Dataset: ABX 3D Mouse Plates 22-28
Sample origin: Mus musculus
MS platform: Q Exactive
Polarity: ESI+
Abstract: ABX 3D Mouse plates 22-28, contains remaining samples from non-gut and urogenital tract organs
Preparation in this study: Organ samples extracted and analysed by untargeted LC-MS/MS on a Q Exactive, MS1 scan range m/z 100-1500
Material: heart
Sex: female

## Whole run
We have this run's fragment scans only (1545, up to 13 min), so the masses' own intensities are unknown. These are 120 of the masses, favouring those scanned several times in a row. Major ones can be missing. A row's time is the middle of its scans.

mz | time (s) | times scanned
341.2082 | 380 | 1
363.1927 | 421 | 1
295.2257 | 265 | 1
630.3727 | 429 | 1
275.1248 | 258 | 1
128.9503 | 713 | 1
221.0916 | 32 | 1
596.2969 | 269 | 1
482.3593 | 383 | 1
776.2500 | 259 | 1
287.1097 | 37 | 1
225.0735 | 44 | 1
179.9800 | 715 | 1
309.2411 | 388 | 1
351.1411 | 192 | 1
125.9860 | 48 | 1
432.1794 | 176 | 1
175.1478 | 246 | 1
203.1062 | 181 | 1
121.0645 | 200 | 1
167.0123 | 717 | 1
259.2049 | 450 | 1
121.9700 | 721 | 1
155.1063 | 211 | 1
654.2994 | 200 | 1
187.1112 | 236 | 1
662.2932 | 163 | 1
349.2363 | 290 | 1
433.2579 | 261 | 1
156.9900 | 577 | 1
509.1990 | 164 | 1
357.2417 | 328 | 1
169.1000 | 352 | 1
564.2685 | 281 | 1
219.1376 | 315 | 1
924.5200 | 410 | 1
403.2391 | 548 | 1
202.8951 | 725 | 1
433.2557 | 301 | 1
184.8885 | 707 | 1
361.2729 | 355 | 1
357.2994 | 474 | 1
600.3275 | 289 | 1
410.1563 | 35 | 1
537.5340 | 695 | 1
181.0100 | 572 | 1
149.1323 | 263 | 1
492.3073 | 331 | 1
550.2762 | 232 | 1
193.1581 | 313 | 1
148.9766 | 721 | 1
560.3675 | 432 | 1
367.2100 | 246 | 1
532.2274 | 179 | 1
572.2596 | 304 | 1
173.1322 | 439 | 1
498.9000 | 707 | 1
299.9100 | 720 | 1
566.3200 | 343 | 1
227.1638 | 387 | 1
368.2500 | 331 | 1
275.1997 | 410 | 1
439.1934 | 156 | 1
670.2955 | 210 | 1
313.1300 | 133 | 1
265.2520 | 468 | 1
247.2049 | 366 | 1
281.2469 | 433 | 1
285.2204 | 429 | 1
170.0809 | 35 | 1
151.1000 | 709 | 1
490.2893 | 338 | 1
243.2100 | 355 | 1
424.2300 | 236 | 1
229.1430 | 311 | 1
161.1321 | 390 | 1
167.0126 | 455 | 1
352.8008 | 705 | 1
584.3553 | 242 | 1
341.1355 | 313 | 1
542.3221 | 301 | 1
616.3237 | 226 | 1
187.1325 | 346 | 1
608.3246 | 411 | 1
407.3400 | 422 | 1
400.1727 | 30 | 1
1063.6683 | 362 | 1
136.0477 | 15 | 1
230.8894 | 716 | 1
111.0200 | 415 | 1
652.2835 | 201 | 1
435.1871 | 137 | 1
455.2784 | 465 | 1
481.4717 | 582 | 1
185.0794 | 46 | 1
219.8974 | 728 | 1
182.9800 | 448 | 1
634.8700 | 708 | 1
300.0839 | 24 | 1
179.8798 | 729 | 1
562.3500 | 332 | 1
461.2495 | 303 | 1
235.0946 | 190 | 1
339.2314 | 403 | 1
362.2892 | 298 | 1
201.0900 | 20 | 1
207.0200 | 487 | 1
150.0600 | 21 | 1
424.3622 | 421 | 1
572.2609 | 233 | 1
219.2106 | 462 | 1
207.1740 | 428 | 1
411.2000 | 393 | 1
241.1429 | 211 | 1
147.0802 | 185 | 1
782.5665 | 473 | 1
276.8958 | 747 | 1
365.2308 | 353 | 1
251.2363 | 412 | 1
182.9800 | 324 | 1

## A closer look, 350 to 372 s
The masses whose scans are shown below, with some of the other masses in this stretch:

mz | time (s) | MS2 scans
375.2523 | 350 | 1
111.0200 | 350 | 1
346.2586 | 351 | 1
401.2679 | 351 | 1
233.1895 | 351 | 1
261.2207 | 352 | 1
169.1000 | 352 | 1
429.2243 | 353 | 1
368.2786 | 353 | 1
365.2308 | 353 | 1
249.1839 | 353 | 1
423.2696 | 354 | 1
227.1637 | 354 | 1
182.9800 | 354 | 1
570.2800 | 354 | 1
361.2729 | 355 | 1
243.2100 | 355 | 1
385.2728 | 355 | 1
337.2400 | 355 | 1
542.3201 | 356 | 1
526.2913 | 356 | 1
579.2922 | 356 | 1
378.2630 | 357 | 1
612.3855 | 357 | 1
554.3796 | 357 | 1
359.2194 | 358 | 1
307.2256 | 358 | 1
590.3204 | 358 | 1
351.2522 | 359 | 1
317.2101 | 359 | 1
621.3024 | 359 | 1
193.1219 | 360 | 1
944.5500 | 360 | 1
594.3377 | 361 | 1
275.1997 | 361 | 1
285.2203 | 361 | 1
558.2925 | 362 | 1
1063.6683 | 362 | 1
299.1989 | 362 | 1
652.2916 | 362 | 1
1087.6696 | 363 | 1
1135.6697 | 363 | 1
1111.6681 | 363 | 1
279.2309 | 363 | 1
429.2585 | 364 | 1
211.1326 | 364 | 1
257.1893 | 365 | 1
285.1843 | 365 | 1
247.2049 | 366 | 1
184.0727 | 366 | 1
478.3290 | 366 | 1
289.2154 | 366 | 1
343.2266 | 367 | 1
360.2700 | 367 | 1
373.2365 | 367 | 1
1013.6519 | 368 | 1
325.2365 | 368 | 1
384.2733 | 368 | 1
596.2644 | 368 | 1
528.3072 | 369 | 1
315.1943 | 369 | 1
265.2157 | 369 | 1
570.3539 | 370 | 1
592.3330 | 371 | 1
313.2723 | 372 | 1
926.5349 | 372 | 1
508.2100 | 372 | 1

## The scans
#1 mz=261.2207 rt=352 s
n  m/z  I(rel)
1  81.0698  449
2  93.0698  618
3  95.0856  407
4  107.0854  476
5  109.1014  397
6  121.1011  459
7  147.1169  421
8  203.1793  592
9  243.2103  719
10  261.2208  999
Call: A weak lead: FA 18:3, C18H30O2, [M+H-H2O]+.
Annotated peaks: 81.0698: C6H9+ | 93.0698: C7H9+ | 95.0856: C7H11+ | 107.0854: C8H11+ | 109.1014: C8H13+ | 121.1011: C9H13+ | 147.1169: C11H15+ | 203.1793: C15H23+ (C3H6O lost) | 243.2103: C18H27+ (H2O lost) | 261.2208: precursor

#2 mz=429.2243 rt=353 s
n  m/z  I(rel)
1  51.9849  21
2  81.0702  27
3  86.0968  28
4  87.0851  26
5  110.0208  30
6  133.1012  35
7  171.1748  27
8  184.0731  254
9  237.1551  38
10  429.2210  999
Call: Low-mass fragments fit 133.1012 C10H13+, 86.0968 C5H12N+, 81.0702 C6H9+.

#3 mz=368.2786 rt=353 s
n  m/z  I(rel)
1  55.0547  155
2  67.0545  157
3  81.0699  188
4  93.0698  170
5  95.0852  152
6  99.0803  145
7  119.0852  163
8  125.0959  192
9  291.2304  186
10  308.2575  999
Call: The ion is C21H38NO4+.
Annotated peaks: 55.0547: C4H7+ | 67.0545: C5H7+ | 81.0699: C6H9+ | 93.0698: C7H9+ | 95.0852: C7H11+ | 99.0803: C6H11O+ | 119.0852: C9H11+ | 125.0959: C8H13O+ | 291.2304: C19H31O2+ (C2H7NO2 lost) | 308.2575: C19H34NO2+ (C2H4O2 lost)

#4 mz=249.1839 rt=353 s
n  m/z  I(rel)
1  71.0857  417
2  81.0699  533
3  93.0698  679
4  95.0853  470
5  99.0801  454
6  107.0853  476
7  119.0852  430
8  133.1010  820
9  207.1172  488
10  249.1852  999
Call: The ion is C16H25O2+.
Annotated peaks: 71.0857: C5H11+ | 81.0699: C6H9+ | 93.0698: C7H9+ | 95.0853: C7H11+ | 99.0801: C6H11O+ | 107.0853: C8H11+ | 119.0852: C9H11+ | 133.1010: C10H13+ | 249.1852: precursor

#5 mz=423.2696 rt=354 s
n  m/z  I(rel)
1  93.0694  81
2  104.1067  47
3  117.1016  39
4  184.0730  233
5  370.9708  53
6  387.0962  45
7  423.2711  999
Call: Low-mass fragments fit 117.1016 C5H13N2O+, 104.1067 C5H14NO+, 93.0694 C7H9+. Commonly read as 104.1067 (choline), though other structures fit.

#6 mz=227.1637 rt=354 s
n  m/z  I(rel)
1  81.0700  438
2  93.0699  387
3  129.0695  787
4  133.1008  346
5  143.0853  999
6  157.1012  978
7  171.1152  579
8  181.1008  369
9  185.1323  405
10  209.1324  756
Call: Tentative composition C13H23O3+.
Annotated peaks: 81.0700: C6H9+ | 93.0699: C7H9+ | 129.0695: C10H9+ | 133.1008: C10H13+ | 143.0853: C11H11+ | 157.1012: C12H13+
Chance of each structure for C13H22O3 [M+H]+: CC(O)C=CC1C2(C)COC1(C)CC(O)C2 10% | not listed 90%

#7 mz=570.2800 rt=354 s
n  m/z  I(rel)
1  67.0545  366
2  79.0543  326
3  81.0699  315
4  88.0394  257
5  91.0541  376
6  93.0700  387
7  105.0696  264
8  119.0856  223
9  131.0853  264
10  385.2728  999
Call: Probably LPS 22:6, C28H44NO9P, as [M+H]+.
Annotated peaks: 67.0545: C5H7+ | 79.0543: C6H7+ | 81.0699: C6H9+ | 88.0394: C3H6NO2+ | 91.0541: C7H7+ | 93.0700: C7H9+ | 105.0696: C8H9+ | 119.0856: C9H11+ | 131.0853: C10H11+ | 385.2728: C25H37O3+

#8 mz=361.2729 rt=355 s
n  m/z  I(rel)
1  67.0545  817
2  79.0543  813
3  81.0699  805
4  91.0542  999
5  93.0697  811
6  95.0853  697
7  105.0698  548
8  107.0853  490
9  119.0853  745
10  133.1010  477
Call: The ion is C23H37O3+.
Annotated peaks: 67.0545: C5H7+ | 79.0543: C6H7+ | 81.0699: C6H9+ | 91.0542: C7H7+ | 93.0697: C7H9+ | 95.0853: C7H11+ | 105.0698: C8H9+ | 107.0853: C8H11+ | 119.0853: C9H11+ | 133.1010: C10H13+

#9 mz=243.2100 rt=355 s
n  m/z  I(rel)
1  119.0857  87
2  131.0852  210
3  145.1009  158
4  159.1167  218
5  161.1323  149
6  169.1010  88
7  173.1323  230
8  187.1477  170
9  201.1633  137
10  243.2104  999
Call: Comes out with scan 1, and together they fit one molecule, C18H30O2, as [M+H-H2O]+ there and [M+H-2H2O]+ here. The ion is then C18H27+.
Annotated peaks: 119.0857: C9H11+ | 131.0852: C10H11+ | 145.1009: C11H13+ (C7H14 lost) | 159.1167: C12H15+ (C6H12 lost) | 161.1323: C12H17+ (C6H10 lost) | 173.1323: C13H17+ (C5H10 lost) | 187.1477: C14H19+ (C4H8 lost) | 201.1633: C15H21+ (C3H6 lost) | 243.2104: precursor
Chance of each structure for C18H28O [M+H-H2O]+: CCC=CCC=CCC=CC=CC(O)CC=CCC (in silico) 4% | CCC=CCC=CC=CC(O)CC=CCC=CCC (in silico) 3% | CCC=CCC=CCC=CCC=CC=CC(O)CC (in silico) 3% | not listed 90%

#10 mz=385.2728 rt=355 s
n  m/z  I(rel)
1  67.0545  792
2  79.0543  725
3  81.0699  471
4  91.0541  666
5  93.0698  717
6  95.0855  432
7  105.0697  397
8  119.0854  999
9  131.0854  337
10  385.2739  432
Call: The ion is C25H37O3+.
Annotated peaks: 67.0545: C5H7+ | 79.0543: C6H7+ | 81.0699: C6H9+ | 91.0541: C7H7+ | 93.0698: C7H9+ | 95.0855: C7H11+ | 105.0697: C8H9+ | 119.0854: C9H11+ | 131.0854: C10H11+ | 385.2739: precursor

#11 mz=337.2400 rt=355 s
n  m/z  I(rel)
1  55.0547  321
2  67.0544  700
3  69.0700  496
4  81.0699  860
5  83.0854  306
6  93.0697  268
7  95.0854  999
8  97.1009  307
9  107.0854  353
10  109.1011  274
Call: C17H37O4S+ fits the precursor's mass; [M+H]+ of C17H36O4S. Structure not assigned.
Annotated peaks: 55.0547: C4H7+ | 67.0544: C5H7+ | 69.0700: C5H9+ | 81.0699: C6H9+ | 83.0854: C6H11+ | 93.0697: C7H9+ | 95.0854: C7H11+ | 97.1009: C7H13+ | 107.0854: C8H11+ | 109.1011: C8H13+

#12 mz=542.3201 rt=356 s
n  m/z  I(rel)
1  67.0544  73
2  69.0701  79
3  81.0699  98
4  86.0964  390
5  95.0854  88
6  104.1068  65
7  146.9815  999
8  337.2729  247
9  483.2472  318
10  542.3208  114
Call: Likely formula C26H50NO7P ([M+Na]+, ion C26H50NNaO7P+).
Annotated peaks: 67.0544: C5H7+ | 69.0701: C5H9+ | 81.0699: C6H9+ | 86.0964: C5H12N+ | 95.0854: C7H11+ | 104.1068: C5H14NO+ | 146.9815: C2H5NaO4P+ | 337.2729: C21H37O3+ | 483.2472: C23H41NaO7P+ (C3H9N lost) | 542.3208: precursor

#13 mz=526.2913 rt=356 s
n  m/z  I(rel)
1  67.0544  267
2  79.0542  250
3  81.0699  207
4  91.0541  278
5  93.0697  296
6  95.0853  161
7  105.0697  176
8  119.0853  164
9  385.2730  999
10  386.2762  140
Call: lysophosphatidylethanolamine; LPE 22:6; C27H44NO7P; [M+H]+.
Annotated peaks: 67.0544: C5H7+ | 79.0542: C6H7+ | 81.0699: C6H9+ | 91.0541: C7H7+ | 93.0697: C7H9+ | 95.0853: C7H11+ | 105.0697: C8H9+ | 119.0853: C9H11+ | 385.2730: C25H37O3+

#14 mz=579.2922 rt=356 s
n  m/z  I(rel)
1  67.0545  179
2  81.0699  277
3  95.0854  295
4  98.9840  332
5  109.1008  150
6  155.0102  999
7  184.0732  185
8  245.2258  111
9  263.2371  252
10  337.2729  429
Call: Tentative composition C27H48O11P+. Likely class: Glycerophospholipids.
Annotated peaks: 67.0545: C5H7+ | 81.0699: C6H9+ | 95.0854: C7H11+ | 98.9840: H4O4P+ | 109.1008: C8H13+ | 155.0102: C3H8O5P+ | 245.2258: C18H29+ | 263.2371: C18H31O+ | 337.2729: C21H37O3+

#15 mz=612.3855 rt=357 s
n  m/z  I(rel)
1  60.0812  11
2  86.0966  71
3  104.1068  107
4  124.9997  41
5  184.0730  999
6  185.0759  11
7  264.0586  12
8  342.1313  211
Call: Low-mass fragments fit 104.1068 C5H14NO+, 86.0966 C5H12N+. Ranked ion formulas (unconfirmed): C34H55NNaO7+ 0.29.

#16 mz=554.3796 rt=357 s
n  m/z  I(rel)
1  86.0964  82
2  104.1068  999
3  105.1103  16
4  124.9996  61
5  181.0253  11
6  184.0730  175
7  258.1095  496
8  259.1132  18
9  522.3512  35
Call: A weak lead: LPC 19:0;O, C27H56NO8P, [M+H]+.
Annotated peaks: 86.0964: C5H12N+ | 104.1068: C5H14NO+ | 124.9996: C2H6O4P+ | 184.0730: C5H15NO4P+ | 258.1095: C8H21NO6P+

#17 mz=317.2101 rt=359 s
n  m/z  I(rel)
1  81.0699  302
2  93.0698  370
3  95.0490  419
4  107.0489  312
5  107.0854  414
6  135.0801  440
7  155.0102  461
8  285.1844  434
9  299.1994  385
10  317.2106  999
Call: The ion is C20H29O3+.
Annotated peaks: 81.0699: C6H9+ | 93.0698: C7H9+ | 95.0490: C6H7O+ | 107.0489: C7H7O+ | 107.0854: C8H11+ | 135.0801: C9H11O+ | 285.1844: C19H25O2+ (CH4O lost) | 299.1994: C20H27O2+ (H2O lost) | 317.2106: precursor

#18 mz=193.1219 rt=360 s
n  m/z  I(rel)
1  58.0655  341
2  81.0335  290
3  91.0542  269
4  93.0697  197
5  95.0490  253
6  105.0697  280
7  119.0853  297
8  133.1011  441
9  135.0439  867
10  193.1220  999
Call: Tentatively Jasmonic acid, CCC=CCC1C(=O)CCC1CC(=O)O or a related isomer (C12H18O3, [M+H-H2O]+).
Annotated peaks: 81.0335: C5H5O+ | 91.0542: C7H7+ | 93.0697: C7H9+ | 95.0490: C6H7O+ (C6H10O lost) | 105.0697: C8H9+ (C4H8O2 lost) | 119.0853: C9H11+ (C3H6O2 lost) | 133.1011: C10H13+ (C2H4O2 lost) | 135.0439: C8H7O2+ (C4H10 lost) | 193.1220: precursor
Chance of each structure for C12H18O3 [M+H-H2O]+: Jasmonic acid, CCC=CCC1C(=O)CCC1CC(=O)O 27% | not listed 73%

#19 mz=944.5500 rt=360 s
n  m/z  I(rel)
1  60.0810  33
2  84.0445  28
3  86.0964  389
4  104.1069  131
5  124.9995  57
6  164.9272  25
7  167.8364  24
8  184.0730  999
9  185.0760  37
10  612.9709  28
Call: Low-mass fragments fit 104.1069 C5H14NO+, 86.0964 C5H12N+.

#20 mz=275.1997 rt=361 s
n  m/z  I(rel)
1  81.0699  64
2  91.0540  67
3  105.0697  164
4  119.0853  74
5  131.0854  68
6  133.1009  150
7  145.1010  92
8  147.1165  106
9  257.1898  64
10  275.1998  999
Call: The ion is C18H27O2+.
Annotated peaks: 81.0699: C6H9+ | 91.0540: C7H7+ | 105.0697: C8H9+ | 119.0853: C9H11+ | 131.0854: C10H11+ | 133.1009: C10H13+ | 145.1010: C11H13+ | 147.1165: C11H15+ | 257.1898: C18H25O+ (H2O lost) | 275.1998: precursor

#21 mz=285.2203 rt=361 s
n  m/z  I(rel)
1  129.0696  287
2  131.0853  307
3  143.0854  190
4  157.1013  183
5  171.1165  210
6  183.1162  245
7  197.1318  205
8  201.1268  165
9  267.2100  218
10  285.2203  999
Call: The ion is C20H29O+.
Annotated peaks: 129.0696: C10H9+ | 131.0853: C10H11+ | 143.0854: C11H11+ | 157.1013: C12H13+ | 171.1165: C13H15+ | 183.1162: C14H15+ | 197.1318: C15H17+ (C5H12O lost) | 201.1268: C14H17O+ (C6H12 lost) | 267.2100: C20H27+ (H2O lost) | 285.2203: precursor

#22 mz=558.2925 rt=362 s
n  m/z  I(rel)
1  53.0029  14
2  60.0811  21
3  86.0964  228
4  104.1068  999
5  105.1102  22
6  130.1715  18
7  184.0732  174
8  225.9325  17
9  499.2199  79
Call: A weak lead: LPC 18:2, C26H50NO7P, [M+K]+. This scan alone may not settle the call.
Annotated peaks: 86.0964: C5H12N+ | 104.1068: C5H14NO+ | 499.2199: C23H41KO7P+ (C3H9N lost)

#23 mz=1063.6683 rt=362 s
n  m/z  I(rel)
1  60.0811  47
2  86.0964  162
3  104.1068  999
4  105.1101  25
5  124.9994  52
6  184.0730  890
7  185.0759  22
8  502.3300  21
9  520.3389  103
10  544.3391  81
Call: Low-mass fragments fit 104.1068 C5H14NO+, 86.0964 C5H12N+. Commonly read as 104.1068 (choline), though other structures fit.

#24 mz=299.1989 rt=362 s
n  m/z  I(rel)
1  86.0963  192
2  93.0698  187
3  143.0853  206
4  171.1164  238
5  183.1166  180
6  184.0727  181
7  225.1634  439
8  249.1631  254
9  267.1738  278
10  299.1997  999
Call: Losses from the precursor: CH4O to 267.1738. Low-mass fragments fit 171.1164 C13H15+, 143.0853 C11H11+, 93.0698 C7H9+, 86.0963 C5H12N+.

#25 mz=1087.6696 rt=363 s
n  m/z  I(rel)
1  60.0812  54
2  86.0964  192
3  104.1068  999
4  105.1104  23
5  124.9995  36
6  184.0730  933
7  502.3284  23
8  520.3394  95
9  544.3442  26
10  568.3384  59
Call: Tentative composition C56H101N2O14P2+.
Annotated peaks: 60.0812: C3H10N+ | 86.0964: C5H12N+ | 104.1068: C5H14NO+ | 184.0730: C5H15NO4P+

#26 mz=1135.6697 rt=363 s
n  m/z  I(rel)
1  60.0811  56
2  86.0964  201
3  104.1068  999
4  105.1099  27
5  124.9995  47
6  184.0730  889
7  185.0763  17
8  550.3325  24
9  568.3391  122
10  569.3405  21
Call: Tentative composition C60H101N2O14P2+.
Annotated peaks: 60.0811: C3H10N+ | 86.0964: C5H12N+ | 104.1068: C5H14NO+ | 124.9995: C2H6O4P+ | 184.0730: C5H15NO4P+

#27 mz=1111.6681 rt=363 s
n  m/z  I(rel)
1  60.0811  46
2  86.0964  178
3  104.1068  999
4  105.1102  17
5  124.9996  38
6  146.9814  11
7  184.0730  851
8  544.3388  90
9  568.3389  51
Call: Low-mass fragments fit 104.1068 C5H14NO+, 86.0964 C5H12N+. Commonly read as 104.1068 (choline), though other structures fit.

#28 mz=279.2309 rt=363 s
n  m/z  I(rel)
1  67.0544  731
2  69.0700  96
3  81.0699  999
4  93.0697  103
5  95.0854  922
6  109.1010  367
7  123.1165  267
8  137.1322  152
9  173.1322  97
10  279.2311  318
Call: The ion is C18H31O2+. Likely class: Fatty Acyls.
Annotated peaks: 67.0544: C5H7+ | 69.0700: C5H9+ | 81.0699: C6H9+ | 93.0697: C7H9+ | 95.0854: C7H11+ | 109.1010: C8H13+ | 123.1165: C9H15+ | 137.1322: C10H17+ | 279.2311: precursor

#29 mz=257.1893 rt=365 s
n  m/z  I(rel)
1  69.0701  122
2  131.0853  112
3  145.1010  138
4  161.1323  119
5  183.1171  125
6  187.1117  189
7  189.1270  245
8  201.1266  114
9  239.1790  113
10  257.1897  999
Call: The ion is C18H25O+.
Annotated peaks: 69.0701: C5H9+ | 131.0853: C10H11+ | 145.1010: C11H13+ | 161.1323: C12H17+ (C6H8O lost) | 183.1171: C14H15+ (C4H10O lost) | 187.1117: C13H15O+ (C5H10 lost) | 189.1270: C13H17O+ (C5H8 lost) | 201.1266: C14H17O+ (C4H8 lost) | 239.1790: C18H23+ (H2O lost) | 257.1897: precursor

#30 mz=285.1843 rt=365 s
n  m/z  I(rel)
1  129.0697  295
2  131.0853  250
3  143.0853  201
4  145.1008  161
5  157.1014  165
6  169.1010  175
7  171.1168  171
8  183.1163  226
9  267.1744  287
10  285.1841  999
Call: The ion is C19H25O2+.
Annotated peaks: 129.0697: C10H9+ | 131.0853: C10H11+ | 143.0853: C11H11+ | 145.1008: C11H13+ | 157.1014: C12H13+ | 169.1010: C13H13+ | 171.1168: C13H15+ | 183.1163: C14H15+ | 267.1744: C19H23O+ (H2O lost) | 285.1841: precursor

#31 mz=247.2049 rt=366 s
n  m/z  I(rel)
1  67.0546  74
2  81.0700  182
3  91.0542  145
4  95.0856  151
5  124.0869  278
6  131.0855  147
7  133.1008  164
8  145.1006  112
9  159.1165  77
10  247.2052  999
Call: The ion is C17H27O+.
Annotated peaks: 67.0546: C5H7+ | 81.0700: C6H9+ | 91.0542: C7H7+ | 95.0856: C7H11+ | 131.0855: C10H11+ | 133.1008: C10H13+ | 145.1006: C11H13+ | 159.1165: C12H15+ (C5H12O lost) | 247.2052: precursor

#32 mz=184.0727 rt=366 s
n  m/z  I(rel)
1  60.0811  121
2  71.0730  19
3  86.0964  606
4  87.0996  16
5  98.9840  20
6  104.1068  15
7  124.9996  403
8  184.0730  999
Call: The ion is C5H15NO4P+.
Annotated peaks: 60.0811: C3H10N+ | 86.0964: C5H12N+ (H3PO4 lost) | 124.9996: C2H6O4P+ (C3H9N lost) | 184.0730: precursor

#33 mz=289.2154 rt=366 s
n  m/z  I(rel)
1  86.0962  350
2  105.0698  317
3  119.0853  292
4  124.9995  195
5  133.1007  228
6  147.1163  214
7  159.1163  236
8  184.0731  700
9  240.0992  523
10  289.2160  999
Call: Low-mass fragments fit 159.1163 C12H15+, 147.1163 C11H15+, 133.1007 C10H13+, 119.0853 C9H11+, 105.0698 C8H9+, 86.0962 C5H12N+.

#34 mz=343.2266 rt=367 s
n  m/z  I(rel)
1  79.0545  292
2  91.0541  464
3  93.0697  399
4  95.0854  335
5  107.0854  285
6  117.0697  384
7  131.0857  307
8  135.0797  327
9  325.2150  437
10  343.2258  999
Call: The ion is C22H31O3+.
Annotated peaks: 79.0545: C6H7+ | 91.0541: C7H7+ | 93.0697: C7H9+ | 95.0854: C7H11+ | 107.0854: C8H11+ | 117.0697: C9H9+ | 131.0857: C10H11+ | 135.0797: C9H11O+ | 325.2150: C22H29O2+ (H2O lost) | 343.2258: precursor

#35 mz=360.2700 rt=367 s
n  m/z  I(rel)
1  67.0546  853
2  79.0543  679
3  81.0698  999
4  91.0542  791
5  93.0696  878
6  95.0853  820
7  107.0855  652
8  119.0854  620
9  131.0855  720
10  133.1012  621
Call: Low-mass fragments fit 133.1012 C10H13+, 131.0855 C10H11+, 119.0854 C9H11+, 107.0855 C8H11+, 95.0853 C7H11+, 93.0696 C7H9+, 91.0542 C7H7+, 81.0698 C6H9+, 79.0543 C6H7+, 67.0546 C5H7+. Commonly read as 91.0542 (benzyl or tropylium), though other structures fit.

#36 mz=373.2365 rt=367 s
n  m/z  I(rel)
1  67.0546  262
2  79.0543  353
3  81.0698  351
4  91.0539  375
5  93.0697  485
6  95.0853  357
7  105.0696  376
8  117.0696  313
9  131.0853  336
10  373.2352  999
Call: Likely formula C23H32O4 ([M+H]+, ion C23H33O4+).
Annotated peaks: 67.0546: C5H7+ | 79.0543: C6H7+ | 81.0698: C6H9+ | 91.0539: C7H7+ | 93.0697: C7H9+ | 95.0853: C7H11+ | 105.0696: C8H9+ | 117.0696: C9H9+ | 131.0853: C10H11+ | 373.2352: precursor
Chance of each structure for C23H32O4 [M+H]+: Prorenoate, CC12CCC(=O)C=C1C1CC1C1C2CCC2(C)C1CCC2(O)CCC(=O)O 16% | CCC=CCC(O)C=CC=CCC=CC=CC(C=O)CC=CCCOC=O 6% | not listed 78%

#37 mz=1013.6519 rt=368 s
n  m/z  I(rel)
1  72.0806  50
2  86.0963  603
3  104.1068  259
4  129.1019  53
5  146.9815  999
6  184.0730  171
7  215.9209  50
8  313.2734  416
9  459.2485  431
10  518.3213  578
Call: The ion is C48H100N2NaO14P2+. Likely class: Glycerophospholipids.
Annotated peaks: 72.0806: C4H10N+ | 86.0963: C5H12N+ | 104.1068: C5H14NO+ | 129.1019: C6H13N2O+ | 146.9815: C2H5NaO4P+

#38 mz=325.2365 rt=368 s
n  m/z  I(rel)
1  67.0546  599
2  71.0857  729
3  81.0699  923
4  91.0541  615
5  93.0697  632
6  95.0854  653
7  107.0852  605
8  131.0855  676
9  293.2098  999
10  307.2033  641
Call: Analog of 3-HYDROXY-4-(SUCCIN-2-YL)-CARYOLANE delta-LACTONE (CC12CCC3C(CC3(C)C)C3(C1)OC(=O)CC(C(=O)O)C3CC2); mass difference +4.0313, +H4. (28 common, 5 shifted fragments) Formula C19H32O4, [M+H]+. The formula is firmer than the structure.
Annotated peaks: 67.0546: C5H7+ | 71.0857: C5H11+ | 81.0699: C6H9+ | 91.0541: C7H7+ | 93.0697: C7H9+ | 95.0854: C7H11+ | 107.0852: C8H11+ | 131.0855: C10H11+

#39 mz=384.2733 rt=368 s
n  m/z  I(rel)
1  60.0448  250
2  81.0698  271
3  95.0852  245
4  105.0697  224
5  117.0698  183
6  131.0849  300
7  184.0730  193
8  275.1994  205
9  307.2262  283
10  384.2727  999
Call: Formula only (level 4): ion C21H38NO5+; adduct uncertain.
Annotated peaks: 60.0448: C2H6NO+ | 81.0698: C6H9+ | 95.0852: C7H11+ | 105.0697: C8H9+ | 117.0698: C9H9+ | 131.0849: C10H11+ | 275.1994: C18H27O2+ | 307.2262: C19H31O3+ (C2H7NO2 lost) | 384.2727: precursor

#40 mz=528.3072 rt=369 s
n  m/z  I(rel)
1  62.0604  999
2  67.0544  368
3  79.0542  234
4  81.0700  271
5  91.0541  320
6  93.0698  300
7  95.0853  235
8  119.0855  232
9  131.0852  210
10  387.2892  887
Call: The ion is C27H47NO7P+.
Annotated peaks: 62.0604: C2H8NO+ | 67.0544: C5H7+ | 79.0542: C6H7+ | 81.0700: C6H9+ | 91.0541: C7H7+ | 93.0698: C7H9+ | 95.0853: C7H11+ | 119.0855: C9H11+ | 131.0852: C10H11+ | 387.2892: C25H39O3+

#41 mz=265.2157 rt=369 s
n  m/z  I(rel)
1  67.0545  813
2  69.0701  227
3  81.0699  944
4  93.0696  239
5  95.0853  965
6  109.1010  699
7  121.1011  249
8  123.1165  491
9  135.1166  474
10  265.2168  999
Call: The ion is C17H29O2+. Likely class: Fatty Acyls.
Annotated peaks: 67.0545: C5H7+ | 69.0701: C5H9+ | 81.0699: C6H9+ | 93.0696: C7H9+ | 95.0853: C7H11+ | 109.1010: C8H13+ | 121.1011: C9H13+ | 123.1165: C9H15+ | 135.1166: C10H15+ | 265.2168: precursor

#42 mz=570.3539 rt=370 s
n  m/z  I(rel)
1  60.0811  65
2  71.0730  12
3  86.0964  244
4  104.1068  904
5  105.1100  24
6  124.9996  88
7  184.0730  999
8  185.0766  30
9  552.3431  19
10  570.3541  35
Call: lysophosphatidylcholine; LPC 22:5; C30H52NO7P; [M+H]+.
Annotated peaks: 60.0811: C3H10N+ | 86.0964: C5H12N+ | 104.1068: C5H14NO+ | 124.9996: C2H6O4P+ | 184.0730: C5H15NO4P+ | 570.3541: precursor

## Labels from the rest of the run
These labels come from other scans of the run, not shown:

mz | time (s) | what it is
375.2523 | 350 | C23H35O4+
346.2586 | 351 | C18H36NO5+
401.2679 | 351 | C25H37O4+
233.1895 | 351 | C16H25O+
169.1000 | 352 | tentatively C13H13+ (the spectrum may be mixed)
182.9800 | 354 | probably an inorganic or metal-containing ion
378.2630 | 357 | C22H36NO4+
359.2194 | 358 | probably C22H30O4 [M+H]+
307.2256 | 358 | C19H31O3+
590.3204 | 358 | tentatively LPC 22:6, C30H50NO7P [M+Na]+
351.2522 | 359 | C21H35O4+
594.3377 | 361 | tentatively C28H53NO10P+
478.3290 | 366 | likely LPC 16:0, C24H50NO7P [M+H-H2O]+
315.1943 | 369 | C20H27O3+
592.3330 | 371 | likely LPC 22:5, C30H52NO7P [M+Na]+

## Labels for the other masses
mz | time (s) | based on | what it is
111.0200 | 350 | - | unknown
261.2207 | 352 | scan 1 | tentatively FA 18:3, C18H30O2 [M+H-H2O]+
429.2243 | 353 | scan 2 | unknown
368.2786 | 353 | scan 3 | C21H38NO4+
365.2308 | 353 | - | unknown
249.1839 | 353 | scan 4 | C16H25O2+
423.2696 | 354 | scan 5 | unknown
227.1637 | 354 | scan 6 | tentatively C13H23O3+
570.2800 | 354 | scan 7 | likely LPS 22:6, C28H44NO9P [M+H]+
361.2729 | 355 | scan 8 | C23H37O3+
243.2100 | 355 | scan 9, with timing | probably [M+H-2H2O]+ of the molecule that gives 261.2207 (tentatively FA 18:3)
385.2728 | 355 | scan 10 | C25H37O3+
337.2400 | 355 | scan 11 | probably C17H36O4S [M+H]+
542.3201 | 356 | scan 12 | probably C26H50NO7P [M+Na]+
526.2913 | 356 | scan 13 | LPE 22:6, C27H44NO7P [M+H]+
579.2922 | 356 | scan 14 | tentatively C27H48O11P+
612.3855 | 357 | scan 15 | unknown
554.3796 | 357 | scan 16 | tentatively LPC 19:0;O, C27H56NO8P [M+H]+
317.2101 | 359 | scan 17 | C20H29O3+
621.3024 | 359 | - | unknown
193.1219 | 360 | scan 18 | tentatively Jasmonic acid or an isomer, C12H18O3 [M+H-H2O]+
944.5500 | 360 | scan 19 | unknown
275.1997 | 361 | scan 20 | C18H27O2+
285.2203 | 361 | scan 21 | C20H29O+
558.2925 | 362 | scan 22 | tentatively LPC 18:2, C26H50NO7P [M+K]+
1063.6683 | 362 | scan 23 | unknown
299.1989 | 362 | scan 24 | unknown
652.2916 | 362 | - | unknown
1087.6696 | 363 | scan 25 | tentatively C56H101N2O14P2+
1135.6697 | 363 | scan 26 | tentatively C60H101N2O14P2+
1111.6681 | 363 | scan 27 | unknown
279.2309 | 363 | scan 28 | C18H31O2+
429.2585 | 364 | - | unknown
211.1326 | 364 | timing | probably [M+H]+ of the molecule that gives 193.1219 (tentatively Jasmonic acid or an isomer)
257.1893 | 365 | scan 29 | C18H25O+
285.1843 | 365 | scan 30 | C19H25O2+
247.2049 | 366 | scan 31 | C17H27O+
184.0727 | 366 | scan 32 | C5H15NO4P+
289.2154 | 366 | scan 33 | unknown
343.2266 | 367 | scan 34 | C22H31O3+
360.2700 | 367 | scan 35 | unknown
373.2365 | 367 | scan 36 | probably C23H32O4 [M+H]+
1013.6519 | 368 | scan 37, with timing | probably [2M+Na]+ of the molecule that gives 478.3290 (likely LPC 16:0)
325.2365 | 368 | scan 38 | probably C19H32O4 [M+H]+
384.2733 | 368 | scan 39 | C21H38NO5+
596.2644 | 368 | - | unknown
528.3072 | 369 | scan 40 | C27H47NO7P+
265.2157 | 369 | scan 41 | C17H29O2+
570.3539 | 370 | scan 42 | LPC 22:5, C30H52NO7P [M+H]+
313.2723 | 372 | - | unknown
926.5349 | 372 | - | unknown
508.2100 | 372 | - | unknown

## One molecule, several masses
- At 352 s, 2 masses probably come from one molecule, tentatively FA 18:3 (C18H30O2): 261.2207 [M+H-H2O]+ and 243.2100 [M+H-2H2O]+.
- At 360 s, 2 masses probably come from one molecule, tentatively Jasmonic acid or an isomer (C12H18O3): 193.1219 [M+H-H2O]+ and 211.1326 [M+H]+.
- At 366 s, 2 masses probably come from one molecule, likely LPC 16:0 (C24H50NO7P): 478.3290 [M+H-H2O]+ and 1013.6519 [2M+Na]+.